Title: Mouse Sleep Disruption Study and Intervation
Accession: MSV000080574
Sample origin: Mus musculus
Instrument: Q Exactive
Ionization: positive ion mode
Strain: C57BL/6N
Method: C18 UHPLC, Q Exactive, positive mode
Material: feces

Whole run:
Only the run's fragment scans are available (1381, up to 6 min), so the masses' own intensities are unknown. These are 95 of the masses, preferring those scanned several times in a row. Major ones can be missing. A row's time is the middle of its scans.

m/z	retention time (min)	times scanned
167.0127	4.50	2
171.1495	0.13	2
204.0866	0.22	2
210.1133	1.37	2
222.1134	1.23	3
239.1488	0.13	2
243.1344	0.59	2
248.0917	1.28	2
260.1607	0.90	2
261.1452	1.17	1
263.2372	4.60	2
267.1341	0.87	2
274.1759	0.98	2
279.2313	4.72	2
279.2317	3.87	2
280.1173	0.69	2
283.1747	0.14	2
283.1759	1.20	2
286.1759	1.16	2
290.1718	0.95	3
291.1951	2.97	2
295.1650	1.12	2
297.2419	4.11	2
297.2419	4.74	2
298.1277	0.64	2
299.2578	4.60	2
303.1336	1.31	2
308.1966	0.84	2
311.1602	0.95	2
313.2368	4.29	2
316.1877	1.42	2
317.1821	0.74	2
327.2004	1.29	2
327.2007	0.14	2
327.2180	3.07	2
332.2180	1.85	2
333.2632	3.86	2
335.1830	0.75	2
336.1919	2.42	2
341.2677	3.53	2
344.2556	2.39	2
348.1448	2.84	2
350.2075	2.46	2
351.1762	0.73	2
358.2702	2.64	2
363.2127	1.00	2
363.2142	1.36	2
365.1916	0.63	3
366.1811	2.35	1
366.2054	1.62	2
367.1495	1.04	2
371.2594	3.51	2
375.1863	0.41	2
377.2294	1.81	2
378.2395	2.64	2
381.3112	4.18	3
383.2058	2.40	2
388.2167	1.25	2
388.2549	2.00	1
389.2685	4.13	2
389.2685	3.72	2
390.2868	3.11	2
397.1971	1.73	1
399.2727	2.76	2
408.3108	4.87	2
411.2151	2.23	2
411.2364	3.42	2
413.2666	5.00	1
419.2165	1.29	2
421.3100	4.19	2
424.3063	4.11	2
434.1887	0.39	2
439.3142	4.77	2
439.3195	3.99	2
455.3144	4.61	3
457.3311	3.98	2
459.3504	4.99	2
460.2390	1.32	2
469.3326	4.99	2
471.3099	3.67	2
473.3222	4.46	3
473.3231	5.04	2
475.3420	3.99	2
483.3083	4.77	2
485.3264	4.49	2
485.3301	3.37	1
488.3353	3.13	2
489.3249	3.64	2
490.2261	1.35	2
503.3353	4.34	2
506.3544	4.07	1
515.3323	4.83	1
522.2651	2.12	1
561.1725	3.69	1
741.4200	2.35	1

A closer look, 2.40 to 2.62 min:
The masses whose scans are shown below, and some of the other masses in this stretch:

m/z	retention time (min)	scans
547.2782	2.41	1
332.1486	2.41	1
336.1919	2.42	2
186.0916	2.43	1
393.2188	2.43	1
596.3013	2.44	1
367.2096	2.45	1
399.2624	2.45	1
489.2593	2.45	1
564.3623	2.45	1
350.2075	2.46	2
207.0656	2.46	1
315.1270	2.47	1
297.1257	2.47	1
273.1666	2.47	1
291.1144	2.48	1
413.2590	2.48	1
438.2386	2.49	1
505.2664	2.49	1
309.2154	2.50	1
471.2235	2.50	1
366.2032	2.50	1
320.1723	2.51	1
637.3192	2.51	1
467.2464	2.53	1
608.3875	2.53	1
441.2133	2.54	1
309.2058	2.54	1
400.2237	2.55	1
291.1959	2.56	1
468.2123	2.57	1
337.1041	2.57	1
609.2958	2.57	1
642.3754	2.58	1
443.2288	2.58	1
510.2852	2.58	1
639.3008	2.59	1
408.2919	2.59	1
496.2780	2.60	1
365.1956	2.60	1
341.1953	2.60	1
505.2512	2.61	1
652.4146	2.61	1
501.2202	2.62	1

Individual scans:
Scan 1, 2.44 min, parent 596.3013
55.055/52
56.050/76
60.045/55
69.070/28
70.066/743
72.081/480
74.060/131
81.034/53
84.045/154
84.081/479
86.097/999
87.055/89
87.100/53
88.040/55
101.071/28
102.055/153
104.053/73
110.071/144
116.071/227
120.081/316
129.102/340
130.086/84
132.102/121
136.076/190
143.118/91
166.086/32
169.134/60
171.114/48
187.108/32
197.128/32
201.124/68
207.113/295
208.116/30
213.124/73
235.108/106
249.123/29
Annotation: Small ions: 169.134 C9H17N2O+, 116.071 C5H10NO2+, 102.055 C4H8NO2+, 88.040 C3H6NO2+, 87.055 C3H7N2O+, 86.097 C5H12N+, 84.081 C5H10N+, 84.045 C4H6NO+, 74.060 C3H8NO+, 72.081 C4H10N+, 70.066 C4H8N+, 60.045 C2H6NO+, 56.050 C3H6N+, 55.055 C4H7+. No confident formula. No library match.

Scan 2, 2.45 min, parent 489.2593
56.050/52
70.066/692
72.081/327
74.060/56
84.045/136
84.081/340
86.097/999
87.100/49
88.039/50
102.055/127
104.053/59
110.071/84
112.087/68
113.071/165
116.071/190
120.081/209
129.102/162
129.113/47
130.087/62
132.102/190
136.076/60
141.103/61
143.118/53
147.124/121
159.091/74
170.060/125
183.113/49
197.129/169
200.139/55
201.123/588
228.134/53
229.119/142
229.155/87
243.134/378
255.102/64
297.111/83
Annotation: Small ions: 159.091 C10H11N2+, 147.124 C5H15N4O+, 116.071 C5H10NO2+, 113.071 C5H9N2O+, 102.055 C4H8NO2+, 86.097 C5H12N+, 84.081 C5H10N+, 84.045 C4H6NO+, 74.060 C3H8NO+, 72.081 C4H10N+, 70.066 C4H8N+, 56.050 C3H6N+. Ranked ion formulas (unconfirmed): C26H37N2O7+ 0.28. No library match.

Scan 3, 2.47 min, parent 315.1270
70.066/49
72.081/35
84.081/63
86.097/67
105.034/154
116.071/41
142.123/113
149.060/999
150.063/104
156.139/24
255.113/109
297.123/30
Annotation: Small ions: 86.097 C5H12N+, 84.081 C5H10N+. No confident formula. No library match.

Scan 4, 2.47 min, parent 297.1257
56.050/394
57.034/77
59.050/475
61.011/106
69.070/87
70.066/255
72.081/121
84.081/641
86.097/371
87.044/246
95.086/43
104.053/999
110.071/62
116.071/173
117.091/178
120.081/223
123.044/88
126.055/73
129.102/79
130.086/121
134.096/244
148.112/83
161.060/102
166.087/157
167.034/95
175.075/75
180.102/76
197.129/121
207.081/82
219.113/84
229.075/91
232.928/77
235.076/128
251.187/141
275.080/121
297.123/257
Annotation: Likely formula C14H20N2O3S ([M+H]+, ion C14H21N2O3S+). Estimated probability 0.85. Class: Carboxylic acids and derivatives.
Chance of each structure for C14H20N2O3S [M+H]+:
  H-Met-Phe-OH, CSCCC(N)C(=O)NC(Cc1ccccc1)C(=O)O: 0.15
  none of these: 0.85
Peaks:
  m/z 219.113 C12H15N2O2+ loss of C2H6OS
  m/z 207.081 C7H15N2O3S+ loss of C7H6
  m/z 197.129 C10H17N2O2+ loss of C4H4OS
  m/z 180.102 C10H14NO2+ loss of C4H7NOS
  m/z 175.075 C11H11O2+ loss of C3H10N2OS
  m/z 166.087 C9H12NO2+ loss of C5H9NOS
  m/z 161.060 C10H9O2+ loss of C4H12N2OS
  m/z 148.112 C10H14N+ loss of C4H7NO3S
  m/z 134.096 C9H12N+ loss of C5H9NO3S
  m/z 126.055 C6H8NO2+ loss of C8H13NOS
  m/z 123.044 C7H7O2+ loss of C7H14N2OS
  m/z 117.091 C6H13O2+ loss of C8H8N2OS
  m/z 116.071 C5H10NO2+ loss of C9H11NOS
  m/z 104.053 C4H10NS+ loss of C10H11NO3
  m/z 95.086 C7H11+
  m/z 87.044 C4H7O2+
  m/z 86.097 C5H12N+
  m/z 84.081 C5H10N+
  m/z 72.081 C4H10N+
  m/z 70.066 C4H8N+
  m/z 69.070 C5H9+
  m/z 61.011 C2H5S+
  m/z 59.050 C3H7O+
  m/z 57.034 C3H5O+
  m/z 56.050 C3H6N+

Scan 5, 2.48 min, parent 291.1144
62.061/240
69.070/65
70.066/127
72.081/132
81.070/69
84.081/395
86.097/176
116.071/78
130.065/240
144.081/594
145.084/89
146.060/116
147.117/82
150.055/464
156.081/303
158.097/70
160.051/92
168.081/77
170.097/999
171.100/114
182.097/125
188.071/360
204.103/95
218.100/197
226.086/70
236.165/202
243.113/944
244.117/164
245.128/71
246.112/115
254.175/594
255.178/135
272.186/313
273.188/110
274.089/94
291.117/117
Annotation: Probably not a sample metabolite as such: calcium adduct ion, CaC9H23N4O2S+. Estimated probability 0.50.

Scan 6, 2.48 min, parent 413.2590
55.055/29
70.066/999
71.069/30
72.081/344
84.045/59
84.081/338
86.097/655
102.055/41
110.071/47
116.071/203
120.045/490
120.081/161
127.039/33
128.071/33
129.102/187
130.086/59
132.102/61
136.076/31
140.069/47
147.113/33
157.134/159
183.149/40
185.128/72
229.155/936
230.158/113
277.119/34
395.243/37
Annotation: Small ions: 116.071 C5H10NO2+, 86.097 C5H12N+, 84.081 C5H10N+, 84.045 C4H6NO+, 72.081 C4H10N+, 70.066 C4H8N+. No confident formula. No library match.

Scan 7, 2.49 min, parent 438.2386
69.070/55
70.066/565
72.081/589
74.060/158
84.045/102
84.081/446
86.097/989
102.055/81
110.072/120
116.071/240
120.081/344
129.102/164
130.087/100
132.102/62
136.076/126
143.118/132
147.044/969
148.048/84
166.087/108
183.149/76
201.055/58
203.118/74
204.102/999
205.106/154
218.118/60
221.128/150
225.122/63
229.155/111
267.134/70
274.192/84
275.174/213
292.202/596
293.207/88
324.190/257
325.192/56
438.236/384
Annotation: Tentatively Dicoumaroyl Spermidine, O=C(C=Cc1ccc(O)cc1)NCCCCNCCCNC(=O)C=Cc1ccc(O)cc1 (C25H31N3O4, [M+H]+). Estimated probability 0.65.
Chance of each structure for C25H31N3O4 [M+H]+:
  Dicoumaroyl Spermidine, O=C(C=Cc1ccc(O)cc1)NCCCCNCCCNC(=O)C=Cc1ccc(O)cc1: 0.65
  O=C1CC(c2ccc(O)cc2)NCCCN(C(=O)C=Cc2ccc(O)cc2)CCCCN1: 0.05
  NCCCNCCCCN(C(=O)C=Cc1ccc(O)cc1)C(=O)C=Cc1ccc(O)cc1: 0.03
  none of these: 0.27
Peaks:
  m/z 438.236 C25H32N3O4+ precursor
  m/z 292.202 C16H26N3O2+ loss of C9H6O2
  m/z 275.174 C16H23N2O2+ loss of C9H9NO2
  m/z 274.192 C16H24N3O+ loss of C9H8O3
  m/z 267.134 C13H19N2O4+ loss of C12H13N
  m/z 229.155 C11H21N2O3+
  m/z 221.128 C12H17N2O2+
  m/z 218.118 C13H16NO2+
  m/z 204.102 C12H14NO2+
  m/z 203.118 C12H15N2O+
  m/z 201.055 C12H9O3+
  m/z 183.149 C10H19N2O+
  m/z 166.087 C9H12NO2+
  m/z 147.044 C9H7O2+
  m/z 143.118 C7H15N2O+
  m/z 136.076 C8H10NO+
  m/z 132.102 C6H14NO2+
  m/z 116.071 C5H10NO2+
  m/z 110.072 C5H8N3+
  m/z 102.055 C4H8NO2+
  m/z 86.097 C5H12N+
  m/z 84.081 C5H10N+
  m/z 84.045 C4H6NO+
  m/z 74.060 C3H8NO+
  m/z 72.081 C4H10N+
  m/z 70.066 C4H8N+
  m/z 69.070 C5H9+

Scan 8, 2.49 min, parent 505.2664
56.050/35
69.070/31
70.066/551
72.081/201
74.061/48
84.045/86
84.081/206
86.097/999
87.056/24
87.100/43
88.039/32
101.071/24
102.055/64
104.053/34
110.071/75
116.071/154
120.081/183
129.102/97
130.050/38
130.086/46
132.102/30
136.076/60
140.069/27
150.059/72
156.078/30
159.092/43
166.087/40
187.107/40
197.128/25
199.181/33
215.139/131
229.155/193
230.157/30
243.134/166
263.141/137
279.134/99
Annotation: Likely formula C25H36N4O7 ([M+H]+, ion C25H37N4O7+). Estimated probability 0.78.
Peaks:
  m/z 279.134 C14H19N2O4+
  m/z 263.141 C14H19N2O3+
  m/z 243.134 C11H19N2O4+
  m/z 229.155 C11H21N2O3+
  m/z 215.139 C10H19N2O3+
  m/z 159.092 C10H11N2+
  m/z 136.076 C8H10NO+
  m/z 116.071 C5H10NO2+
  m/z 110.071 C5H8N3+
  m/z 102.055 C4H8NO2+
  m/z 86.097 C5H12N+
  m/z 84.081 C5H10N+
  m/z 84.045 C4H6NO+
  m/z 74.061 C3H8NO+
  m/z 72.081 C4H10N+
  m/z 70.066 C4H8N+

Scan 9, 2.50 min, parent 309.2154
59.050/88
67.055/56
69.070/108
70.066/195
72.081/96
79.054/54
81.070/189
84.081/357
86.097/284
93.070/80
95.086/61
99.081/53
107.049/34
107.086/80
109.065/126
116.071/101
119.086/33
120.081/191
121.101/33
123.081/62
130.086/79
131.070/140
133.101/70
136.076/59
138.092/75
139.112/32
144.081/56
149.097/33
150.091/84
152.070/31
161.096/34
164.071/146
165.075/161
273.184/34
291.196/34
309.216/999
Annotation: Small ions: 133.101 C10H13+, 121.101 C9H13+, 119.086 C9H11+, 116.071 C5H10NO2+, 107.086 C8H11+, 95.086 C7H11+, 93.070 C7H9+, 86.097 C5H12N+, 84.081 C5H10N+, 81.070 C6H9+, 79.054 C6H7+, 72.081 C4H10N+, 70.066 C4H8N+, 69.070 C5H9+, 67.055 C5H7+, 59.050 C3H7O+. Ranked ion formulas (unconfirmed): C17H29N2O3+ 0.13. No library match.

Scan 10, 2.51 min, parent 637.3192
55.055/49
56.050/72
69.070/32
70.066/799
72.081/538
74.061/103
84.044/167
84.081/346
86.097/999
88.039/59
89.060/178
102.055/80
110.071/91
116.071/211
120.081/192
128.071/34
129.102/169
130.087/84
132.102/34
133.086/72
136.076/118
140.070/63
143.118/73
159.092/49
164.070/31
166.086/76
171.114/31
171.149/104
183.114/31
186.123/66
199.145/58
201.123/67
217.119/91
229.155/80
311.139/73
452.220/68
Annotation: Small ions: 116.071 C5H10NO2+, 102.055 C4H8NO2+, 89.060 C4H9O2+, 88.039 C3H6NO2+, 86.097 C5H12N+, 84.081 C5H10N+, 84.044 C4H6NO+, 74.061 C3H8NO+, 72.081 C4H10N+, 70.066 C4H8N+, 56.050 C3H6N+. No confident formula. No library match.

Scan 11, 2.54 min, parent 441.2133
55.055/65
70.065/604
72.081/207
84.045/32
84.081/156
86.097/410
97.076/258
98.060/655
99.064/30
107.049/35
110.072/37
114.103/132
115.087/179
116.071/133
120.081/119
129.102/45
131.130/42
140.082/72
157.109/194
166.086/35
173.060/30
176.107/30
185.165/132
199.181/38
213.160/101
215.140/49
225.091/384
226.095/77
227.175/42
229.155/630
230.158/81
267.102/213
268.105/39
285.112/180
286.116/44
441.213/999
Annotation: Likely formula C23H28N4O5 ([M+H]+, ion C23H29N4O5+). Estimated probability 0.75.
Chance of each structure for C23H28N4O5 [M+H]+:
  N=C(N)NCCCCNC(=O)C1c2cc(CCC(=O)O)ccc2OC1c1ccc(O)cc1 (in silico): 0.13
  N=C(N)NCCCCNC(=O)C1C(c2ccc(O)cc2)C(C(=O)O)C1c1ccc(O)cc1 (in silico): 0.03
  none of these: 0.84
Peaks:
  m/z 441.213 C23H29N4O5+ precursor
  m/z 285.112 C17H17O4+ loss of C6H12N4O
  m/z 267.102 C17H15O3+ loss of C6H14N4O2
  m/z 229.155 C11H21N2O3+
  m/z 227.175 C12H23N2O2+
  m/z 225.091 C15H13O2+
  m/z 215.140 C10H19N2O3+
  m/z 213.160 C11H21N2O2+
  m/z 199.181 C11H23N2O+
  m/z 185.165 C10H21N2O+
  m/z 176.107 C11H14NO+
  m/z 173.060 C11H9O2+
  m/z 166.086 C9H12NO2+
  m/z 157.109 C6H13N4O+
  m/z 140.082 C6H10N3O+
  m/z 131.130 C5H15N4+
  m/z 116.071 C5H10NO2+
  m/z 115.087 C5H11N2O+
  m/z 114.103 C5H12N3+
  m/z 110.072 C5H8N3+
  m/z 107.049 C7H7O+
  m/z 98.060 C5H8NO+
  m/z 97.076 C5H9N2+
  m/z 86.097 C5H12N+
  m/z 84.081 C5H10N+
  m/z 84.045 C4H6NO+
  m/z 72.081 C4H10N+
  m/z 70.065 C4H8N+
  m/z 55.055 C4H7+

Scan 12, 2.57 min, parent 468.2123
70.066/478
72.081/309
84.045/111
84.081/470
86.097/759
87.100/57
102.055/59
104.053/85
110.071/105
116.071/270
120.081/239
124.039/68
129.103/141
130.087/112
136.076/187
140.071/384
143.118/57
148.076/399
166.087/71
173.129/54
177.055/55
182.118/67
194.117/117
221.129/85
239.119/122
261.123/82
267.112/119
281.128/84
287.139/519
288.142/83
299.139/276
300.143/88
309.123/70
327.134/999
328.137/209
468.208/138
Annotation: Tentative composition C23H31N3NaO6+. Another ion of the same compound would help confirm this. Estimated probability 0.69.
Peaks:
  m/z 468.208 C23H31N3NaO6+ precursor
  m/z 261.123 C14H17N2O3+
  m/z 239.119 C15H15N2O+
  m/z 221.129 C12H17N2O2+
  m/z 194.117 C11H16NO2+
  m/z 182.118 C10H16NO2+
  m/z 177.055 C10H9O3+
  m/z 173.129 C8H17N2O2+
  m/z 166.087 C9H12NO2+
  m/z 148.076 C9H10NO+
  m/z 143.118 C7H15N2O+
  m/z 140.071 C7H10NO2+
  m/z 136.076 C8H10NO+
  m/z 124.039 C6H6NO2+
  m/z 116.071 C5H10NO2+
  m/z 110.071 C5H8N3+
  m/z 102.055 C4H8NO2+
  m/z 86.097 C5H12N+
  m/z 84.081 C5H10N+
  m/z 84.045 C4H6NO+
  m/z 72.081 C4H10N+
  m/z 70.066 C4H8N+

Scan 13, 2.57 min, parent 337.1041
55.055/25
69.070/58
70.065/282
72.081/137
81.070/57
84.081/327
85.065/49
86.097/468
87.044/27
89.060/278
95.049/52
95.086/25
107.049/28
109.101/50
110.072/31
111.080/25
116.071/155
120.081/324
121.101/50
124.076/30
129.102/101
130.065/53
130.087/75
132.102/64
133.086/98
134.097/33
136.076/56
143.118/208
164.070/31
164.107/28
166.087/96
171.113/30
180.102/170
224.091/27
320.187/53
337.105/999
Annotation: Small ions: 134.097 C9H12N+, 130.065 C9H8N+, 121.101 C9H13+, 116.071 C5H10NO2+, 109.101 C8H13+, 95.086 C7H11+, 89.060 C4H9O2+, 87.044 C4H7O2+, 86.097 C5H12N+, 84.081 C5H10N+, 81.070 C6H9+, 72.081 C4H10N+, 70.065 C4H8N+, 69.070 C5H9+, 55.055 C4H7+. Ranked ion formulas (unconfirmed): C15H17N2O7+ 0.13. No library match.

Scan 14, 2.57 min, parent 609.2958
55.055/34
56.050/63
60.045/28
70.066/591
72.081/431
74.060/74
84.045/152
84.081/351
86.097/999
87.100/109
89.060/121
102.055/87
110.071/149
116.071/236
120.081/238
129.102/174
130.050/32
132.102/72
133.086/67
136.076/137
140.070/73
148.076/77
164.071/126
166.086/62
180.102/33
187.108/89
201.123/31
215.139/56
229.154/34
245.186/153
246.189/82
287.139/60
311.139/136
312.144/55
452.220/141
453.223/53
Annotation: Small ions: 116.071 C5H10NO2+, 102.055 C4H8NO2+, 89.060 C4H9O2+, 86.097 C5H12N+, 84.081 C5H10N+, 84.045 C4H6NO+, 74.060 C3H8NO+, 72.081 C4H10N+, 70.066 C4H8N+, 56.050 C3H6N+. No confident formula. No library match.

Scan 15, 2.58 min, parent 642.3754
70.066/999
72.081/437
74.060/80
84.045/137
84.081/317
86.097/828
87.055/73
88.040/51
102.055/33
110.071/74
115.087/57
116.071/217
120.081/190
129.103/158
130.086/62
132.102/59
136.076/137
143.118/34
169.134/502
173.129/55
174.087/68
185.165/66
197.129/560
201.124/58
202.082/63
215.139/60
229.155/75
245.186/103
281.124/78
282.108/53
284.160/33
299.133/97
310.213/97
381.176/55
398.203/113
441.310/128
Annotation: Small ions: 116.071 C5H10NO2+, 115.087 C5H11N2O+, 88.040 C3H6NO2+, 87.055 C3H7N2O+, 86.097 C5H12N+, 84.081 C5H10N+, 84.045 C4H6NO+, 74.060 C3H8NO+, 72.081 C4H10N+, 70.066 C4H8N+. No confident formula. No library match.

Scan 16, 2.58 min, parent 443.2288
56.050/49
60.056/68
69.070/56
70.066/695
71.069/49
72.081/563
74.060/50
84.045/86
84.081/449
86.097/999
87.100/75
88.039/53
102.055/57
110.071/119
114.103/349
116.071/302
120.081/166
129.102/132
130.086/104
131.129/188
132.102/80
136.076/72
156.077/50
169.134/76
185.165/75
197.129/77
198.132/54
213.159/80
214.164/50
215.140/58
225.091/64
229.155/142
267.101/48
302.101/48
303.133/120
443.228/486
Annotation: Small ions: 131.129 C5H15N4+, 116.071 C5H10NO2+, 102.055 C4H8NO2+, 88.039 C3H6NO2+, 86.097 C5H12N+, 84.081 C5H10N+, 84.045 C4H6NO+, 74.060 C3H8NO+, 72.081 C4H10N+, 70.066 C4H8N+, 69.070 C5H9+. Ranked ion formulas (unconfirmed): C23H31N4O5+ 0.18. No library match.

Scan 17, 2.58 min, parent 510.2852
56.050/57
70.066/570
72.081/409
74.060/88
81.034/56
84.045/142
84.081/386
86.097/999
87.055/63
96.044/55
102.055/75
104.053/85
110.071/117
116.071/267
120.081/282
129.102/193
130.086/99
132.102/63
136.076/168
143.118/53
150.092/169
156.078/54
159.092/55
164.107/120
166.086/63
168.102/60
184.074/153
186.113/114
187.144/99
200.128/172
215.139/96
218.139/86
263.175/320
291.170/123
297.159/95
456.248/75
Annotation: Small ions: 159.092 C10H11N2+, 116.071 C5H10NO2+, 102.055 C4H8NO2+, 87.055 C3H7N2O+, 86.097 C5H12N+, 84.081 C5H10N+, 84.045 C4H6NO+, 74.060 C3H8NO+, 72.081 C4H10N+, 70.066 C4H8N+, 56.050 C3H6N+. No confident formula. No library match.

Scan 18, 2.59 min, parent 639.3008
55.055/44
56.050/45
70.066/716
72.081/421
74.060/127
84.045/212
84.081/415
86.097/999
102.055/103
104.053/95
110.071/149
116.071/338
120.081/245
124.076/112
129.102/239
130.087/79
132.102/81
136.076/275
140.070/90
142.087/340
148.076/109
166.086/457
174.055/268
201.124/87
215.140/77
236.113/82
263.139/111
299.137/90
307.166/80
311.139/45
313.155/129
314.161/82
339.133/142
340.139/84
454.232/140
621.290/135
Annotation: Likely formula C33H42N4O9 ([M+H]+, ion C33H43N4O9+). This scan alone may not settle the call. Estimated probability 0.84.
Peaks:
  m/z 621.290 C33H41N4O8+ loss of H2O
  m/z 454.232 C25H32N3O5+ loss of C8H11NO4
  m/z 340.139 C16H22NO7+
  m/z 339.133 C19H19N2O4+
  m/z 314.161 C15H24NO6+
  m/z 313.155 C18H21N2O3+
  m/z 311.139 C18H19N2O3+
  m/z 307.166 C16H23N2O4+
  m/z 263.139 C14H19N2O3+
  m/z 236.113 C9H18NO6+
  m/z 215.140 C10H19N2O3+
  m/z 201.124 C9H17N2O3+
  m/z 174.055 C10H8NO2+
  m/z 166.086 C9H12NO2+
  m/z 148.076 C9H10NO+
  m/z 142.087 C7H12NO2+
  m/z 140.070 C7H10NO2+
  m/z 136.076 C8H10NO+
  m/z 132.102 C6H14NO2+
  m/z 124.076 C7H10NO+
  m/z 116.071 C5H10NO2+
  m/z 110.071 C5H8N3+
  m/z 102.055 C4H8NO2+
  m/z 86.097 C5H12N+
  m/z 84.081 C5H10N+
  m/z 84.045 C4H6NO+
  m/z 74.060 C3H8NO+
  m/z 72.081 C4H10N+
  m/z 70.066 C4H8N+
  m/z 56.050 C3H6N+
  m/z 55.055 C4H7+

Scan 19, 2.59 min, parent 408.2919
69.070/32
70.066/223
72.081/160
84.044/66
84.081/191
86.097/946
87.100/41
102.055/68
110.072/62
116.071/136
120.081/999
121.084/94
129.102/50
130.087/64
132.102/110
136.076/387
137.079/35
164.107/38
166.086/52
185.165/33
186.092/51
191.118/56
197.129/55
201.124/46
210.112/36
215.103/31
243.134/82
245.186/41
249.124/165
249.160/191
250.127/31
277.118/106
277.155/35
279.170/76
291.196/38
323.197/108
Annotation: Small ions: 116.071 C5H10NO2+, 102.055 C4H8NO2+, 86.097 C5H12N+, 84.081 C5H10N+, 84.044 C4H6NO+, 72.081 C4H10N+, 70.066 C4H8N+. No confident formula. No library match.

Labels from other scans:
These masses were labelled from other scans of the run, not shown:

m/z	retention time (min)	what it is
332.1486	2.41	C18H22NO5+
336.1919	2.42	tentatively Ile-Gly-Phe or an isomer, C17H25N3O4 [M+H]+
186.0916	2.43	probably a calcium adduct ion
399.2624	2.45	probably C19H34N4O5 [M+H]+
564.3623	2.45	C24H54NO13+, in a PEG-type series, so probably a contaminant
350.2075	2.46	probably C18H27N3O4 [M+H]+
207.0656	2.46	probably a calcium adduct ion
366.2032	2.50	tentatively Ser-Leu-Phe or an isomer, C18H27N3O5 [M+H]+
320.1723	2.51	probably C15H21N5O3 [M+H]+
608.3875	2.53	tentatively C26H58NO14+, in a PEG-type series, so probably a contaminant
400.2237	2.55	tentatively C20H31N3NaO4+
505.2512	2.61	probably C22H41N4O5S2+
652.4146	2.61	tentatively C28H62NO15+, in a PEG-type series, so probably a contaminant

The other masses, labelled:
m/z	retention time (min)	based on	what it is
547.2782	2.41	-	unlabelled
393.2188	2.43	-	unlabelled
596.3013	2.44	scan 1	unlabelled
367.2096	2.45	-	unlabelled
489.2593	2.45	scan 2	unlabelled
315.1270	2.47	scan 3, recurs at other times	unlabelled (perhaps background, or a peak's tail)
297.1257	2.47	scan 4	probably C14H20N2O3S [M+H]+
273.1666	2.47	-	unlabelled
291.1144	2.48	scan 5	probably a calcium adduct ion
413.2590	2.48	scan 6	unlabelled
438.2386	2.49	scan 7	tentatively Dicoumaroyl Spermidine, C25H31N3O4 [M+H]+
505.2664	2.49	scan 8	probably C25H36N4O7 [M+H]+
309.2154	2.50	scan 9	unlabelled
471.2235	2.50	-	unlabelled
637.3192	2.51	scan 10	unlabelled
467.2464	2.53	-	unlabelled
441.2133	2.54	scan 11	probably C23H28N4O5 [M+H]+
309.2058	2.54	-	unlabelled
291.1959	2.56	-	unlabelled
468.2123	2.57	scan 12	tentatively C23H31N3NaO6+
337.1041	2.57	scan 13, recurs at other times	unlabelled (perhaps background, or a peak's tail)
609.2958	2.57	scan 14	unlabelled
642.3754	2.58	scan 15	unlabelled
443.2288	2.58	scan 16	unlabelled
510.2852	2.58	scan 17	unlabelled
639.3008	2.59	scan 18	probably C33H42N4O9 [M+H]+
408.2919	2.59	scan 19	unlabelled
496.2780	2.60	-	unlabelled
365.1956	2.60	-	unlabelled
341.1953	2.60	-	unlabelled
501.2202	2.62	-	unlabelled